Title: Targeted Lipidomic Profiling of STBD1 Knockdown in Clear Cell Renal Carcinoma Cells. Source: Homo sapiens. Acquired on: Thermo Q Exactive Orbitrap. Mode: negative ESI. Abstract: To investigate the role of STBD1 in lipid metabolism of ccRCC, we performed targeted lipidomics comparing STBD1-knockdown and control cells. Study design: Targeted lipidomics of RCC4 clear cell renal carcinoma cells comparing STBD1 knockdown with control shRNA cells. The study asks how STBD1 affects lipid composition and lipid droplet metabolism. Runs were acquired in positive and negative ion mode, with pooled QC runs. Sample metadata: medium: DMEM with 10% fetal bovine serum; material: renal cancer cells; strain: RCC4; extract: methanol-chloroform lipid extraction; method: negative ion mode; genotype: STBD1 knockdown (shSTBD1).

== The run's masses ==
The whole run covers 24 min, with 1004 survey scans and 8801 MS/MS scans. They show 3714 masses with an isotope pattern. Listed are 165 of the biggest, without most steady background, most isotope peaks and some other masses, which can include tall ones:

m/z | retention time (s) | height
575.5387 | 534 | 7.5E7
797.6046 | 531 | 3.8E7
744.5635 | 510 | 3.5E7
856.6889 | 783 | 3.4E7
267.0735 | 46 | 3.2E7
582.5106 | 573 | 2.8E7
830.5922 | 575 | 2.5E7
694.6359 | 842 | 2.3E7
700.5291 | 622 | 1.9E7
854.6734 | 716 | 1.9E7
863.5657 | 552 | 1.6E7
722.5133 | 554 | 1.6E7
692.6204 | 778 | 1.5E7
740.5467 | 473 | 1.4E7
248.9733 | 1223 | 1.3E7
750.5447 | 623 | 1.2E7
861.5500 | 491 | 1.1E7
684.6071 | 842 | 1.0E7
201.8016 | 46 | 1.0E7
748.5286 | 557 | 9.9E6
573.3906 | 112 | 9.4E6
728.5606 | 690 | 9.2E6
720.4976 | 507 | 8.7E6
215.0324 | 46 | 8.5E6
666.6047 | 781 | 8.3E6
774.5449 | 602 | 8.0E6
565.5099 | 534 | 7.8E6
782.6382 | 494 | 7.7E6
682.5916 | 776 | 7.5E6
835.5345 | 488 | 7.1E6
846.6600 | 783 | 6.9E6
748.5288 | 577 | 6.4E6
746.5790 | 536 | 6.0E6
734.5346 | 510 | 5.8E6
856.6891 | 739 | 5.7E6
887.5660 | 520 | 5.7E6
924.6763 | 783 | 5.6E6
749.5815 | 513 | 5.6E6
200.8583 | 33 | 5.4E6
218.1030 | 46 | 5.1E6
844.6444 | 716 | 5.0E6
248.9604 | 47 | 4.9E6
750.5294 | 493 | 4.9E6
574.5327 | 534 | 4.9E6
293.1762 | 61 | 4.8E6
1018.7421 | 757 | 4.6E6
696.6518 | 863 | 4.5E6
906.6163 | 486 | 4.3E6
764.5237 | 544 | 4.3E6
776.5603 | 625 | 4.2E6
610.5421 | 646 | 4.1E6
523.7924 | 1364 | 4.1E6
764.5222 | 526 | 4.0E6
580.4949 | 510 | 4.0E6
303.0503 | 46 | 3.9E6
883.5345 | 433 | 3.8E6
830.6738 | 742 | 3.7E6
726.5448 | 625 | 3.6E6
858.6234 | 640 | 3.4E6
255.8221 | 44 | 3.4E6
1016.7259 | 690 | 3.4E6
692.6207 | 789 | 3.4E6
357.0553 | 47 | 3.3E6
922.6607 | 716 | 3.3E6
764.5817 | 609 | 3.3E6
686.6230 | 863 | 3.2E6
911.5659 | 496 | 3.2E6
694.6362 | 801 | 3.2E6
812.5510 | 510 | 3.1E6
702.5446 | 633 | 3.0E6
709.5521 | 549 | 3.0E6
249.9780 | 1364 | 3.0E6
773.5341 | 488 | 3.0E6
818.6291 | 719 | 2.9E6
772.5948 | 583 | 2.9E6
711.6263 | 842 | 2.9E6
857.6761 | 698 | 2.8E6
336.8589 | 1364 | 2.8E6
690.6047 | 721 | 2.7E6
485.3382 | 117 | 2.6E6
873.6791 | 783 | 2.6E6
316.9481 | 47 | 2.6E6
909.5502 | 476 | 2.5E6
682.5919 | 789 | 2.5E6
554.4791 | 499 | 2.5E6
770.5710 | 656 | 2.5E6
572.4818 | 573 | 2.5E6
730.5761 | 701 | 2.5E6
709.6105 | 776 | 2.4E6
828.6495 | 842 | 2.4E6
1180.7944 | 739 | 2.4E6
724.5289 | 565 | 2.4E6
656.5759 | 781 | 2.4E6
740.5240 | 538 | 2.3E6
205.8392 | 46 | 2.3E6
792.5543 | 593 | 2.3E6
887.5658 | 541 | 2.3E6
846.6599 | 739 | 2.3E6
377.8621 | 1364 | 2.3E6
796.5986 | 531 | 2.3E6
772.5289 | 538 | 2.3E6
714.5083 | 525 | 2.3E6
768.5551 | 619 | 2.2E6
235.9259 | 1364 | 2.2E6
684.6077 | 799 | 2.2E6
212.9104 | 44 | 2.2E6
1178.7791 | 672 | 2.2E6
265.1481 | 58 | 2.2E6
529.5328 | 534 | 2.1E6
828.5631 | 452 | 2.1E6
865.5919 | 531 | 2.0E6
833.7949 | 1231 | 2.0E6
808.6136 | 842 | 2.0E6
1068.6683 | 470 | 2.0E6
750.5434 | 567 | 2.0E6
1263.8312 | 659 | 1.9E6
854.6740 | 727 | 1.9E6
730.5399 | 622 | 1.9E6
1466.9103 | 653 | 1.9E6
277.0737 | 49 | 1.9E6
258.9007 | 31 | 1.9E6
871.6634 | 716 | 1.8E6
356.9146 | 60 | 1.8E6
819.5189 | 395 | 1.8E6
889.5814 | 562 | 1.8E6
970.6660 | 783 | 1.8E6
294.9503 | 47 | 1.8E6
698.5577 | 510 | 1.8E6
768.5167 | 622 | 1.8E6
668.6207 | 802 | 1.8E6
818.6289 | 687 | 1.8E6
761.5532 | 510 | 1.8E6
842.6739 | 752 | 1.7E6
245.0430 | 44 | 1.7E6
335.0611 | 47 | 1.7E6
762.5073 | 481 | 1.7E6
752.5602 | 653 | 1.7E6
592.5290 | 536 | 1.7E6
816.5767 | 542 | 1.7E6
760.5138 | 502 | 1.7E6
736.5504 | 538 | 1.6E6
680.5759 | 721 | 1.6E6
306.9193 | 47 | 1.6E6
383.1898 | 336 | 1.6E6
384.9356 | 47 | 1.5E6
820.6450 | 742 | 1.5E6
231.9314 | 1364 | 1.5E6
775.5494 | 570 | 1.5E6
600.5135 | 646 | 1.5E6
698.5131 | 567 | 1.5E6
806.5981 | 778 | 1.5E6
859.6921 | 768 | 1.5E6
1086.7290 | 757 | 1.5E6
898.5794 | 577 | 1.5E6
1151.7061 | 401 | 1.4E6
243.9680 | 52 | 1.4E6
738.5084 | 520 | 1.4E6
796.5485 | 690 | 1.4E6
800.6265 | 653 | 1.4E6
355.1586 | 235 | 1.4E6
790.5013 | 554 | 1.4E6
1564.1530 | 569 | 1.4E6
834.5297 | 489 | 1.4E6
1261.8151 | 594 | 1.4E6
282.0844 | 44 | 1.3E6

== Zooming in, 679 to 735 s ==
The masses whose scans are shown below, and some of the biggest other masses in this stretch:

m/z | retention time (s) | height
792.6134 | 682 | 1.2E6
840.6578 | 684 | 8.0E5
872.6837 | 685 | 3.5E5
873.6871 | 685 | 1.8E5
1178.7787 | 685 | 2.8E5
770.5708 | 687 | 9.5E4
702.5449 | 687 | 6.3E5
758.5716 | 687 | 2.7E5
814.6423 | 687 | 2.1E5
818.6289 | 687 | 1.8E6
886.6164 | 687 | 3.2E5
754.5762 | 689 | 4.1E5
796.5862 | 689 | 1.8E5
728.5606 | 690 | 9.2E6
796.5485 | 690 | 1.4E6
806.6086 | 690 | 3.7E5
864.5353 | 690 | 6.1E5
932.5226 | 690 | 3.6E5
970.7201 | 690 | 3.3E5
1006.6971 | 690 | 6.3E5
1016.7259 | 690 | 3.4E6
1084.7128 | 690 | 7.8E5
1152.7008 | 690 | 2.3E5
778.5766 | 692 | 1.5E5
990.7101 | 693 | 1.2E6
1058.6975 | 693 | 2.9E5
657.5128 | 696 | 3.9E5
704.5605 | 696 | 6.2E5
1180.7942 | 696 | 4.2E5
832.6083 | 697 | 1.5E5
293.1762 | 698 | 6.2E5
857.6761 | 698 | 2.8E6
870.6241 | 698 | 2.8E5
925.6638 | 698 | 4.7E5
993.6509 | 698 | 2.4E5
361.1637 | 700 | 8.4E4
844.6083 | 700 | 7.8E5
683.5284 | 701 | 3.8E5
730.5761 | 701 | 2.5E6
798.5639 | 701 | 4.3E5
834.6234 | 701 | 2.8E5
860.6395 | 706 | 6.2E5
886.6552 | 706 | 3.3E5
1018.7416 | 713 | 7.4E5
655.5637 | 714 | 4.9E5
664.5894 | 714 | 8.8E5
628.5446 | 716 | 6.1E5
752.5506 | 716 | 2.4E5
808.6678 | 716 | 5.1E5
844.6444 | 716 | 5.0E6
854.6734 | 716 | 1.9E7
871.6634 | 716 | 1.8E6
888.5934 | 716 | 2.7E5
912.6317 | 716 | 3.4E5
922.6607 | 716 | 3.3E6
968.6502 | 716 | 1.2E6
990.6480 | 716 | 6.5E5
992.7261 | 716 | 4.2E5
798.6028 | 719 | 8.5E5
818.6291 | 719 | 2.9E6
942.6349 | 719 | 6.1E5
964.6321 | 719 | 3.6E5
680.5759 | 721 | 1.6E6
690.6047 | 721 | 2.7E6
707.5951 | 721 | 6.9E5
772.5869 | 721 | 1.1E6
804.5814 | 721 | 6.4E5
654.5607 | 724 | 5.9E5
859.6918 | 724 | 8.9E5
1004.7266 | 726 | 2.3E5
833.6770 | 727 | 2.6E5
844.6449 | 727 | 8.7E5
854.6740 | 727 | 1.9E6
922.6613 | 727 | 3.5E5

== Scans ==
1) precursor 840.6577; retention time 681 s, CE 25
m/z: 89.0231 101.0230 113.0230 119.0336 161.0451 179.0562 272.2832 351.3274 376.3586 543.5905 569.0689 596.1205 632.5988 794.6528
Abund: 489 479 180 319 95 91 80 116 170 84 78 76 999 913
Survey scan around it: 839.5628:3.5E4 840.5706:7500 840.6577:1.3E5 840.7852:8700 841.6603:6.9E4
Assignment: Fragments: 794.6528 C47H88NO8-, 632.5988 C41H78NO3-, 376.3586 C25H46NO-, 351.3274 C23H43O2-. Ion formula C48H90NO10-; adduct and structure open. Confidence 1.00.

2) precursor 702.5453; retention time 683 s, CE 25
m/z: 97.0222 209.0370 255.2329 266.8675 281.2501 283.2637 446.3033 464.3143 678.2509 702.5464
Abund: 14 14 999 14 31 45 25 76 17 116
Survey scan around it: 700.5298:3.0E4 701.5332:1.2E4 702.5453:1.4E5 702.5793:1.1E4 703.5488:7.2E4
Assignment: Fragments: 464.3143 C23H47NO6P-, 283.2637 C18H35O2-, 255.2329 C16H31O2-. Ion formula C39H77NO7P-; adduct and structure open. Confidence 0.99. Class: Glycerophospholipids.

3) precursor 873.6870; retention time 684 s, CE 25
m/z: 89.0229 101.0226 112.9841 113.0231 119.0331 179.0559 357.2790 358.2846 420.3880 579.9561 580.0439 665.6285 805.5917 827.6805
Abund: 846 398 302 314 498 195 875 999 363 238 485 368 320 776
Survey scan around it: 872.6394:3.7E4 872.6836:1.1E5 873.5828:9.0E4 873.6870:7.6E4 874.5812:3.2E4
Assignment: Ion formula probably C49H94NO11-. The selected precursor is its M+1 isotope peak. The spectrum may be mixed.

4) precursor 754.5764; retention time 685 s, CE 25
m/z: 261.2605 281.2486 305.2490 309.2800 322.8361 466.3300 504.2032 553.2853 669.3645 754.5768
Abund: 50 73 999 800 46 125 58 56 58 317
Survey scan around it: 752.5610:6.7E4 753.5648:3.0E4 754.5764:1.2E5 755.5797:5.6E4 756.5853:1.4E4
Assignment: Assigned ions: 466.3300 C23H49NO6P-, 309.2800 C20H37O2-, 305.2490 C20H33O2-. Likely formula C43H82NO7P ([M-H]-, ion C43H81NO7P-). Confidence 0.93. Class: Glycerophospholipids.

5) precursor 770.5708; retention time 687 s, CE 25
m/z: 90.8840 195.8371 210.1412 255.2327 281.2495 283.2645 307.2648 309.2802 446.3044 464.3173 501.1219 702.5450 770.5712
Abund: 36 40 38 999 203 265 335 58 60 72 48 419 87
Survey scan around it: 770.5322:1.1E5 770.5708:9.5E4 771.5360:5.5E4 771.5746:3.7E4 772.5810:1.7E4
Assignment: Peaks explained: 702.5450 C39H77NO7P-, 307.2648 C20H35O2-, 255.2327 C16H31O2-. Likely formula C43H82NO8P ([M-H]-, ion C43H81NO8P-). Confidence 0.96. Class: Glycerophospholipids.

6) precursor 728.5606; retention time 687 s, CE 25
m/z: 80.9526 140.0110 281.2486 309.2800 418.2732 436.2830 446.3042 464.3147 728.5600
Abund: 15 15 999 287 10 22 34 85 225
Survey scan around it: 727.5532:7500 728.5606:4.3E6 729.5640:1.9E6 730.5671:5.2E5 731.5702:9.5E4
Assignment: Assigned ions: 464.3147 C23H47NO6P-, 309.2800 C20H37O2-, 281.2486 C18H33O2-. Ion formula C41H79NO7P-; adduct and structure open. Confidence 1.00. Class: Glycerophospholipids.

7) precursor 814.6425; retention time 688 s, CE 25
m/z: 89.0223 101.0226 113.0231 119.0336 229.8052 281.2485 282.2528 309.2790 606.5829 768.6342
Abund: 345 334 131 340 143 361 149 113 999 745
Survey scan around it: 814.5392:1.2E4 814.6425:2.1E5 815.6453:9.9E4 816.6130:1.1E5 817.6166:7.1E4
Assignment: Ion formula C46H88NO10-; adduct and structure open. Confidence 0.97.

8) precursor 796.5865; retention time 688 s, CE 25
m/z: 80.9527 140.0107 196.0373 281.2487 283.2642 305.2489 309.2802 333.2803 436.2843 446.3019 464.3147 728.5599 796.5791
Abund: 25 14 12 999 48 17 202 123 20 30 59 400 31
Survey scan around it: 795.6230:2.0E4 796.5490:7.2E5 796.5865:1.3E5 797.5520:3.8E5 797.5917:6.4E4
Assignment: Fragment formulas: 728.5599 C41H79NO7P-, 281.2487 C18H33O2-. Likely formula C45H84NO8P ([M-H]-, ion C45H83NO8P-). Confidence 0.97. Class: Glycerophospholipids.

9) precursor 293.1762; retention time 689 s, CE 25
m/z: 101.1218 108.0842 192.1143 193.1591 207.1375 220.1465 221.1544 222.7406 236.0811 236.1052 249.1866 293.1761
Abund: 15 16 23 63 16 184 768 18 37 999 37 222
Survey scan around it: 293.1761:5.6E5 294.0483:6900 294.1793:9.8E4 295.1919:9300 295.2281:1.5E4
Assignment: Ion formula C17H25O4-; adduct and structure open. Confidence 1.00.

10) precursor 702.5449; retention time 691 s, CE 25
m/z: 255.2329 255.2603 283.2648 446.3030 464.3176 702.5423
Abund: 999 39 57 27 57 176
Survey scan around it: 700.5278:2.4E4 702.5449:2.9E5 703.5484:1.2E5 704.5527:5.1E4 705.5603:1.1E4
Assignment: Assigned ions: 283.2648 C18H35O2-, 255.2329 C16H31O2-. Likely formula C39H78NO7P ([M-H]-, ion C39H77NO7P-). Confidence 0.99. Class: Glycerophospholipids.

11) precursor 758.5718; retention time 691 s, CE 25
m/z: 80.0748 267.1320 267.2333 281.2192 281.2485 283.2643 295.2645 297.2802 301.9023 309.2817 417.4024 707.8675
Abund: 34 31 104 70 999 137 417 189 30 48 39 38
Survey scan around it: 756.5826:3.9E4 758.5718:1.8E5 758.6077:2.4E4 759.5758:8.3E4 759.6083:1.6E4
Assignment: Assigned product ions: 297.2802 C19H37O2-, 295.2645 C19H35O2-, 281.2485 C18H33O2-. Likely formula C42H82NO8P ([M-H]-, ion C42H81NO8P-). Confidence 0.96. Class: Glycerophospholipids.

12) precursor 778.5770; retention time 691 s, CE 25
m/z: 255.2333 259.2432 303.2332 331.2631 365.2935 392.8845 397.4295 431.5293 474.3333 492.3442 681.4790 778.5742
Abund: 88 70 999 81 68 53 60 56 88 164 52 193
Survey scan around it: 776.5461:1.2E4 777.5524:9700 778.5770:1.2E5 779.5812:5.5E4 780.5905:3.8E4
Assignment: Assigned product ions: 303.2332 C20H31O2-, 259.2432 C19H31-, 255.2333 C16H31O2-. Ion formula C45H81NO7P-; adduct and structure open. Confidence 1.00. Class: Glycerophospholipids.

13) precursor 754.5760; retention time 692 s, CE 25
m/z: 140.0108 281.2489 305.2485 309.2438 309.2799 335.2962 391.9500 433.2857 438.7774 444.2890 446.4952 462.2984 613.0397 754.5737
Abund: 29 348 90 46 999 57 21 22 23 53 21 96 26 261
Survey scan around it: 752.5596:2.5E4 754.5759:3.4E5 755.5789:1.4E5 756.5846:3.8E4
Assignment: Fragments: 462.2984 C23H45NO6P-, 309.2799 C20H37O2-, 305.2485 C20H33O2-, 281.2489 C18H33O2-. Likely formula C43H82NO7P ([M-H]-, ion C43H81NO7P-). Confidence 0.97. Class: Glycerophospholipids.

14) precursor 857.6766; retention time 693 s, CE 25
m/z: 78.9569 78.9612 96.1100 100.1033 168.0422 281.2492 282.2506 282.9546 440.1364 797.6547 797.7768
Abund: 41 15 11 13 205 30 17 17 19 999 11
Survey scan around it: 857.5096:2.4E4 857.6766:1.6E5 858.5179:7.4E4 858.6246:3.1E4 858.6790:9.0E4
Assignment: Assigned product ions: 797.6547 C46H90N2O6P-, 168.0422 C4H11NO4P-. SM 42:2;O2, C47H93N2O6P, [M+HCOO]-; sphingomyelin by its class-specific fragments.

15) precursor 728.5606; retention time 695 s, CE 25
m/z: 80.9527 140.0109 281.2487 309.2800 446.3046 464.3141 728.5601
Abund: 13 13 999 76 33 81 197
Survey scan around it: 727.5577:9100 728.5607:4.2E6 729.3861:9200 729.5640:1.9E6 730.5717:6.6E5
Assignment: Fragment formulas: 464.3141 C23H47NO6P-, 309.2800 C20H37O2-, 281.2487 C18H33O2-. Ion formula C41H79NO7P-; adduct and structure open. Confidence 1.00. Class: Glycerophospholipids.

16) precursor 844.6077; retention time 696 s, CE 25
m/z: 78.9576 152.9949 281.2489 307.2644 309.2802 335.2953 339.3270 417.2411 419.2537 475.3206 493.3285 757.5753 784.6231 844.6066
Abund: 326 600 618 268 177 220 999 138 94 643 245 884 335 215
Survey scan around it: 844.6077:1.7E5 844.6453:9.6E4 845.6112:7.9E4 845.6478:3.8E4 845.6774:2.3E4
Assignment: Assigned ions: 757.5753 C43H82O8P-, 475.3206 C25H48O6P-, 339.3270 C22H43O2-, 281.2489 C18H33O2-. PS 18:1_22:0, C46H88NO10P, [M-H]-; phosphatidylserine by its class-specific fragments. Chain lengths come from the fragments; sn-positions and double-bond positions are open.

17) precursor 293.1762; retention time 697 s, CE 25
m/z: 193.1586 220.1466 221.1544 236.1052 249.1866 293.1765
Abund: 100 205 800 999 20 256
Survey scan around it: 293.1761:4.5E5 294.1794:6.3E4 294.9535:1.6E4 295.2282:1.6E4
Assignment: Ion formula C17H25O4-; adduct and structure open. Confidence 1.00.

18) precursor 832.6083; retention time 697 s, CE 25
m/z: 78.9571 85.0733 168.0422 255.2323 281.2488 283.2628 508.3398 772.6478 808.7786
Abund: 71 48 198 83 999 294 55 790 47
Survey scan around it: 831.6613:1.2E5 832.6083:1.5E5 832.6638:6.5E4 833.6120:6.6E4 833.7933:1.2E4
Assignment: Peaks explained: 281.2488 C18H33O2-, 255.2323 C16H31O2-, 168.0422 C4H11NO4P-. [M+HCOO]- of PC 36:1, C44H86NO8P. Confidence 0.94.

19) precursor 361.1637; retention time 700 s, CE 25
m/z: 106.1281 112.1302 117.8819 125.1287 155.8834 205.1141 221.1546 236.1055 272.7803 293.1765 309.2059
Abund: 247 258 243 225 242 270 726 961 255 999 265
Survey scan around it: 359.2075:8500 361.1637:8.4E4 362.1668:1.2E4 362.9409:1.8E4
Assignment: Likely formula C17H26O4 ([M-H+HCOONa]-, ion C18H26NaO6-). This ion alone may not settle the call. Confidence 0.87.

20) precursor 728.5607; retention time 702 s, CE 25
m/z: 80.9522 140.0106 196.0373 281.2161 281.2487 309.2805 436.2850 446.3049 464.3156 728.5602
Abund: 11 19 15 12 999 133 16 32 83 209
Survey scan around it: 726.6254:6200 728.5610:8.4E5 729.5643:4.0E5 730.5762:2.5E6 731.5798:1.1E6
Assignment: Assigned product ions: 464.3156 C23H47NO6P-, 309.2805 C20H37O2-, 281.2487 C18H33O2-. Likely formula C41H80NO7P ([M-H]-, ion C41H79NO7P-). Confidence 0.99. Class: Glycerophospholipids.

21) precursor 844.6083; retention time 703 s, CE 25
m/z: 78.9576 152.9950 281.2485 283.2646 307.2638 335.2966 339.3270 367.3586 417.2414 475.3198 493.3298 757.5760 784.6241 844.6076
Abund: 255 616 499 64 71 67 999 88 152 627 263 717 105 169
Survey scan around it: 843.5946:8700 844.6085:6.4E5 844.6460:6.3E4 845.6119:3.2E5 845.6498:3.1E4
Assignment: Peaks explained: 757.5760 C43H82O8P-, 493.3298 C25H50O7P-, 475.3198 C25H48O6P-, 339.3270 C22H43O2-, 281.2485 C18H33O2-, 152.9950 C3H6O5P-. Fragments are those of a phosphatidylserine. Mass fits PS 18:1_22:0, C46H88NO10P, as [M-H]-. Chain lengths come from the fragments; sn-positions and double-bond positions are open.

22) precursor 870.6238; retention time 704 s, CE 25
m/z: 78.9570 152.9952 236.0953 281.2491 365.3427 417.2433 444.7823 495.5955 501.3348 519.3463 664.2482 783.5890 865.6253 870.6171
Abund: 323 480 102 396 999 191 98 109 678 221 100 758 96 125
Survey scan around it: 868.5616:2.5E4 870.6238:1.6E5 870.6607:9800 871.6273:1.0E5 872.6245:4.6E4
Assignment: Peaks explained: 783.5890 C45H84O8P-, 519.3463 C27H52O7P-, 501.3348 C27H50O6P-, 365.3427 C24H45O2-, 281.2491 C18H33O2-, 152.9952 C3H6O5P-. Level 3: PS 18:1_24:1 | C48H90NO10P | [M-H]-. Chain lengths come from the fragments; sn-positions and double-bond positions are open.

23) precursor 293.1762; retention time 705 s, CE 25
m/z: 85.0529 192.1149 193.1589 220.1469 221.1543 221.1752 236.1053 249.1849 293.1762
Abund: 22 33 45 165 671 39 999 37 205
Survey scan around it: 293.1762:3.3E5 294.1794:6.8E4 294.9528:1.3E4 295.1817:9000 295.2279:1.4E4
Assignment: Fragments: 221.1543 C14H21O2-, 193.1589 C13H21O-. Ion formula C17H25O4-; adduct and structure open. Confidence 1.00.

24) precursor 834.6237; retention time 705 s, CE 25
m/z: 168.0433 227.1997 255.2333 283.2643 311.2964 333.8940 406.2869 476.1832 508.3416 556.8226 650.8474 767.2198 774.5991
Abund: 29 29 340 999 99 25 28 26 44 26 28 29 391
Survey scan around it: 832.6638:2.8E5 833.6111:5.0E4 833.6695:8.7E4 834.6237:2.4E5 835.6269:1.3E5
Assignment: Assigned ions: 508.3416 C25H51NO7P-, 311.2964 C20H39O2-, 283.2643 C18H35O2-, 255.2333 C16H31O2-. The fragments point to phosphatidylcholine: PC 18:0_18:0, C44H88NO8P, [M+HCOO]-. Branching and the place of the chain on the backbone are not determined.

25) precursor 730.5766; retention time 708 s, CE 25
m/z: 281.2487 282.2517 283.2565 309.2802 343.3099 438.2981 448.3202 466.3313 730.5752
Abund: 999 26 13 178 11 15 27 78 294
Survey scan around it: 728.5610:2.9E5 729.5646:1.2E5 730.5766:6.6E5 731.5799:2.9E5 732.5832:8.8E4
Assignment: Assigned product ions: 466.3313 C23H49NO6P-, 309.2802 C20H37O2-, 281.2487 C18H33O2-. Ion formula C41H81NO7P-; adduct and structure open. Confidence 1.00. Class: Glycerophospholipids.

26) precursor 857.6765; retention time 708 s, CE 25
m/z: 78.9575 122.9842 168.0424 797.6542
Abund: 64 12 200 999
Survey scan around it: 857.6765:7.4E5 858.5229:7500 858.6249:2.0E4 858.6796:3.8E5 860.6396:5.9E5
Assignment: Peaks explained: 797.6542 C46H90N2O6P-, 168.0424 C4H11NO4P-. [M+HCOO]- of SM 42:2;O2, C47H93N2O6P. Confidence 1.00.

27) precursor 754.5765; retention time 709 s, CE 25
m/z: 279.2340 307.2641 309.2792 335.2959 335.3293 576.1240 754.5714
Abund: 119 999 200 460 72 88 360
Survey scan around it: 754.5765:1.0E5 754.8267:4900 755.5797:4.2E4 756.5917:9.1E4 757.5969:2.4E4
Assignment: Fragments: 335.2959 C22H39O2-, 307.2641 C20H35O2-. Likely formula C43H82NO7P ([M-H]-, ion C43H81NO7P-). Confidence 0.96. Class: Glycerophospholipids.

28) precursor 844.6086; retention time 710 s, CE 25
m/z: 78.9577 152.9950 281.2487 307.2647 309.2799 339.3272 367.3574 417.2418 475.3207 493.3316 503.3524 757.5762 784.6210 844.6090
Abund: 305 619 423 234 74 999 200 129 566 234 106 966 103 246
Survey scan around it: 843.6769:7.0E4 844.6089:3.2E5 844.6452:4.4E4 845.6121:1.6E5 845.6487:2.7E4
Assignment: Assigned product ions: 757.5762 C43H82O8P-, 475.3207 C25H48O6P-, 339.3272 C22H43O2-, 152.9950 C3H6O5P-. Lipid: PS 18:1_22:0 (C46H88NO10P, [M-H]-). Double-bond positions are not determined.

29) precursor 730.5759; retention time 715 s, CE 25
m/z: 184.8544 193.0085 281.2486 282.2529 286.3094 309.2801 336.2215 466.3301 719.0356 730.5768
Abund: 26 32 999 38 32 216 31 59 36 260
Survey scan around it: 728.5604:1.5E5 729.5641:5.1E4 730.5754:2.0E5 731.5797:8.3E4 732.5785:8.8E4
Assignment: Fragment formulas: 309.2801 C20H37O2-, 281.2486 C18H33O2-. Likely formula C41H82NO7P ([M-H]-, ion C41H81NO7P-). Confidence 0.98. Class: Glycerophospholipids.

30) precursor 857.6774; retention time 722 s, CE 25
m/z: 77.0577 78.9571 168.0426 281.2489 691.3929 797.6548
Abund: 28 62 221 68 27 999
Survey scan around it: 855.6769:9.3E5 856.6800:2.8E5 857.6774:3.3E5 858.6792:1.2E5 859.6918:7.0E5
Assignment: Fragments: 797.6548 C46H90N2O6P-, 281.2489 C18H33O2-, 168.0426 C4H11NO4P-. [M+HCOO]- of SM 42:2;O2, C47H93N2O6P (rule-based lipid annotation).

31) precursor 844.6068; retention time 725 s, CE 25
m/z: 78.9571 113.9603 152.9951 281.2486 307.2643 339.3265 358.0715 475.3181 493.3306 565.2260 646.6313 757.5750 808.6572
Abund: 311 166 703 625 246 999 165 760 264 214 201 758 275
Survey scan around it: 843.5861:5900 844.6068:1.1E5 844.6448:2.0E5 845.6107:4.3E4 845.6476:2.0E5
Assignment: Fragment formulas: 757.5750 C43H82O8P-, 475.3181 C25H48O6P-, 339.3265 C22H43O2-. Ion formula C46H87NO10P-; adduct and structure open. Confidence 1.00. Class: Glycerophospholipids.

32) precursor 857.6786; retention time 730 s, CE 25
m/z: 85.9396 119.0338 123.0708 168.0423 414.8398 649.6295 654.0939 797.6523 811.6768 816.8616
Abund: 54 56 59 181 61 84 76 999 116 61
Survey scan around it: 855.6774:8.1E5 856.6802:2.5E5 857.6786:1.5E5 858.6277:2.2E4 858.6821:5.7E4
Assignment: Assigned product ions: 797.6523 C46H90N2O6P-, 168.0423 C4H11NO4P-. sphingomyelin; SM 42:2;O2; C47H93N2O6P; [M+HCOO]-. Sum composition; the individual chains are not resolved.

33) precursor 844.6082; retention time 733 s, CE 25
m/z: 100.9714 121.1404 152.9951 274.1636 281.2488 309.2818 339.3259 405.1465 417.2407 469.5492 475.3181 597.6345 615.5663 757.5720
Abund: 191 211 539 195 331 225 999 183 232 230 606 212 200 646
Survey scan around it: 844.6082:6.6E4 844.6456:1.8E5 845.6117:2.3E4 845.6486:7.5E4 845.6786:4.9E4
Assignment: Assigned product ions: 475.3181 C25H48O6P-, 339.3259 C22H43O2-, 152.9951 C3H6O5P-. Ion formula C46H87NO10P-; adduct and structure open. Confidence 1.00. Class: Glycerophospholipids.

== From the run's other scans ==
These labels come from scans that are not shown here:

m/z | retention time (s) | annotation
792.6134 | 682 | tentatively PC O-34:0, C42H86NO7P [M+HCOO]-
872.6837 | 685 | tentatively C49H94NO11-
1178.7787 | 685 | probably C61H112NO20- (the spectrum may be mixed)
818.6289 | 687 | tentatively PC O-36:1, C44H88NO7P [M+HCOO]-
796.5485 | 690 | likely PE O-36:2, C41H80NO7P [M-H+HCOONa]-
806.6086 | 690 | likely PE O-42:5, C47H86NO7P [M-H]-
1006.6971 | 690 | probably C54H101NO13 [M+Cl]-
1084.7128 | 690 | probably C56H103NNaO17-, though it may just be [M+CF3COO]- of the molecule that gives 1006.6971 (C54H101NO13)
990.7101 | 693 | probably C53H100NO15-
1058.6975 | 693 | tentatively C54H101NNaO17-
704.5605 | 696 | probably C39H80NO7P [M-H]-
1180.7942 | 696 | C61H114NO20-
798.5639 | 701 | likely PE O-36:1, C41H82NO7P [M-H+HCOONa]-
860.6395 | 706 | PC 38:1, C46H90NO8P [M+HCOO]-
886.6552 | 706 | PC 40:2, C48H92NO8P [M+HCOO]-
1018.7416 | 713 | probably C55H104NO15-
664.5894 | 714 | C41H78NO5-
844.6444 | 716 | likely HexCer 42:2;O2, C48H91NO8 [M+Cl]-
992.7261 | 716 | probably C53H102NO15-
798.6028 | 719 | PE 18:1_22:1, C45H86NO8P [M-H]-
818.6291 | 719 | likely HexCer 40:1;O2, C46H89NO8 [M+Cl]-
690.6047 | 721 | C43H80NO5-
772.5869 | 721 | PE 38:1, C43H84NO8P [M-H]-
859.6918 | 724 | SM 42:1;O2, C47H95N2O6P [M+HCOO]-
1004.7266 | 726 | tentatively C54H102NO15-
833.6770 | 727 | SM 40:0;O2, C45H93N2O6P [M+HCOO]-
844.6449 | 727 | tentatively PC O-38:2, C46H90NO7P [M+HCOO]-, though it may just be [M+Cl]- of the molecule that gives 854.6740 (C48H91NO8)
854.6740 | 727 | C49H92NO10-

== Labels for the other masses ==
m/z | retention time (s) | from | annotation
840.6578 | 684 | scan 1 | C48H90NO10-
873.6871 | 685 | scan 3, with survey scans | probably an isotope peak of 872.6837
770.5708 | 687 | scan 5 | probably C43H82NO8P [M-H]-
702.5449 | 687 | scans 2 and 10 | probably C39H78NO7P [M-H]-
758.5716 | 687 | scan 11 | probably C42H82NO8P [M-H]-
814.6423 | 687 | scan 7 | C46H88NO10-
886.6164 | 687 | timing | probably [M+HCOO+HCOONa]- of the molecule that gives 818.6289 (tentatively PC O-36:1)
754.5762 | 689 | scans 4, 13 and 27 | probably C43H82NO7P [M-H]-
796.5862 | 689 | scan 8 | probably C45H84NO8P [M-H]-
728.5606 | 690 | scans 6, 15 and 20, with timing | probably [M-H]- of the molecule that gives 796.5485 (likely PE O-36:2)
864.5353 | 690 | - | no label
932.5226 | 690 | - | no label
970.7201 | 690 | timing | probably [M-H]- of the molecule that gives 1006.6971 (C54H101NO13)
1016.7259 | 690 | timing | probably [M+HCOO]- of the molecule that gives 1006.6971 (C54H101NO13)
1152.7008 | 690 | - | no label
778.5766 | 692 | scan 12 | C45H81NO7P-
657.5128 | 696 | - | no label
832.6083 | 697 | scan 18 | PC 36:1, C44H86NO8P [M+HCOO]-
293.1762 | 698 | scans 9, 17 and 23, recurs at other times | C17H25O4- (perhaps background, or a peak's tail)
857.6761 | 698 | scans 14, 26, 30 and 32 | SM 42:2;O2, C47H93N2O6P [M+HCOO]-
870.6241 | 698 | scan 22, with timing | PS 18:1_24:1, C48H90NO10P [M-H]-, though it may just be [M-H+CH3COONa]- of the molecule that gives 834.6234 (PC 18:0_18:0)
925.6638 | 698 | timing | probably [M+HCOO+HCOONa]- of the molecule that gives 857.6761 (SM 42:2;O2)
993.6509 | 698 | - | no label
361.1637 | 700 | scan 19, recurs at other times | probably C17H26O4 [M-H+HCOONa]- (perhaps background, or a peak's tail)
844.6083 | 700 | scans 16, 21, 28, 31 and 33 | PS 18:1_22:0, C46H88NO10P [M-H]-
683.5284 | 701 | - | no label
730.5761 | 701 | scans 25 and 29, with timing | probably [M-H]- of the molecule that gives 798.5639 (likely PE O-36:1)
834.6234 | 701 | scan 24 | PC 18:0_18:0, C44H88NO8P [M+HCOO]-
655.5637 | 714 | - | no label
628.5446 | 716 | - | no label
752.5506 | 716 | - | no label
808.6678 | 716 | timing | probably [M-H]- of the molecule that gives 844.6444 (likely HexCer 42:2;O2)
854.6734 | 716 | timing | probably [M+HCOO]- of the molecule that gives 844.6444 (likely HexCer 42:2;O2)
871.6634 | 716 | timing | probably [M+NO3]- of the molecule that gives 844.6444 (likely HexCer 42:2;O2)
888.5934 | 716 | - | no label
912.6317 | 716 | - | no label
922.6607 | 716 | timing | probably [M+CF3COO]- of the molecule that gives 844.6444 (likely HexCer 42:2;O2)
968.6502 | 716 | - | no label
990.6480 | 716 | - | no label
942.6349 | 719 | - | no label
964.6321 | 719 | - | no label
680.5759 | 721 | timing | probably [M+Cl]- of the molecule that gives 690.6047 (C42H79NO3)
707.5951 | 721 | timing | probably [M+NO3]- of the molecule that gives 690.6047 (C42H79NO3)
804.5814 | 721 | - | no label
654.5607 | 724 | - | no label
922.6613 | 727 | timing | probably [M+HCOO+HCOONa]- of the molecule that gives 854.6740 (C48H91NO8)

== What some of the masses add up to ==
- At 687 s, 2 masses probably come from one molecule, tentatively PC O-36:1 (C44H88NO7P): 818.6289 [M+HCOO]- and 886.6164 [M+HCOO+HCOONa]-.
- At 690 s, 2 masses probably come from one molecule, likely PE O-36:2 (C41H80NO7P): 796.5485 [M-H+HCOONa]- and 728.5606 [M-H]-.
- At 690 s, 3 masses probably come from one molecule, C54H101NO13: 1006.6971 [M+Cl]-, 970.7201 [M-H]- and 1016.7259 [M+HCOO]-.
- At 698 s, 2 masses probably come from one molecule, SM 42:2;O2 (C47H93N2O6P): 857.6761 [M+HCOO]- and 925.6638 [M+HCOO+HCOONa]-.
- At 701 s, 2 masses probably come from one molecule, likely PE O-36:1 (C41H82NO7P): 798.5639 [M-H+HCOONa]- and 730.5761 [M-H]-.
- At 716 s, 5 masses probably come from one molecule, likely HexCer 42:2;O2 (C48H91NO8): 844.6444 [M+Cl]-, 808.6678 [M-H]-, 854.6734 [M+HCOO]-, 871.6634 [M+NO3]- and 922.6607 [M+CF3COO]-.
- At 721 s, 3 masses probably come from one molecule, C42H79NO3: 690.6047 [M+HCOO]-, 680.5759 [M+Cl]- and 707.5951 [M+NO3]-.
- At 727 s, 2 masses probably come from one molecule, C48H91NO8: 854.6740 [M+HCOO]- and 922.6613 [M+HCOO+HCOONa]-.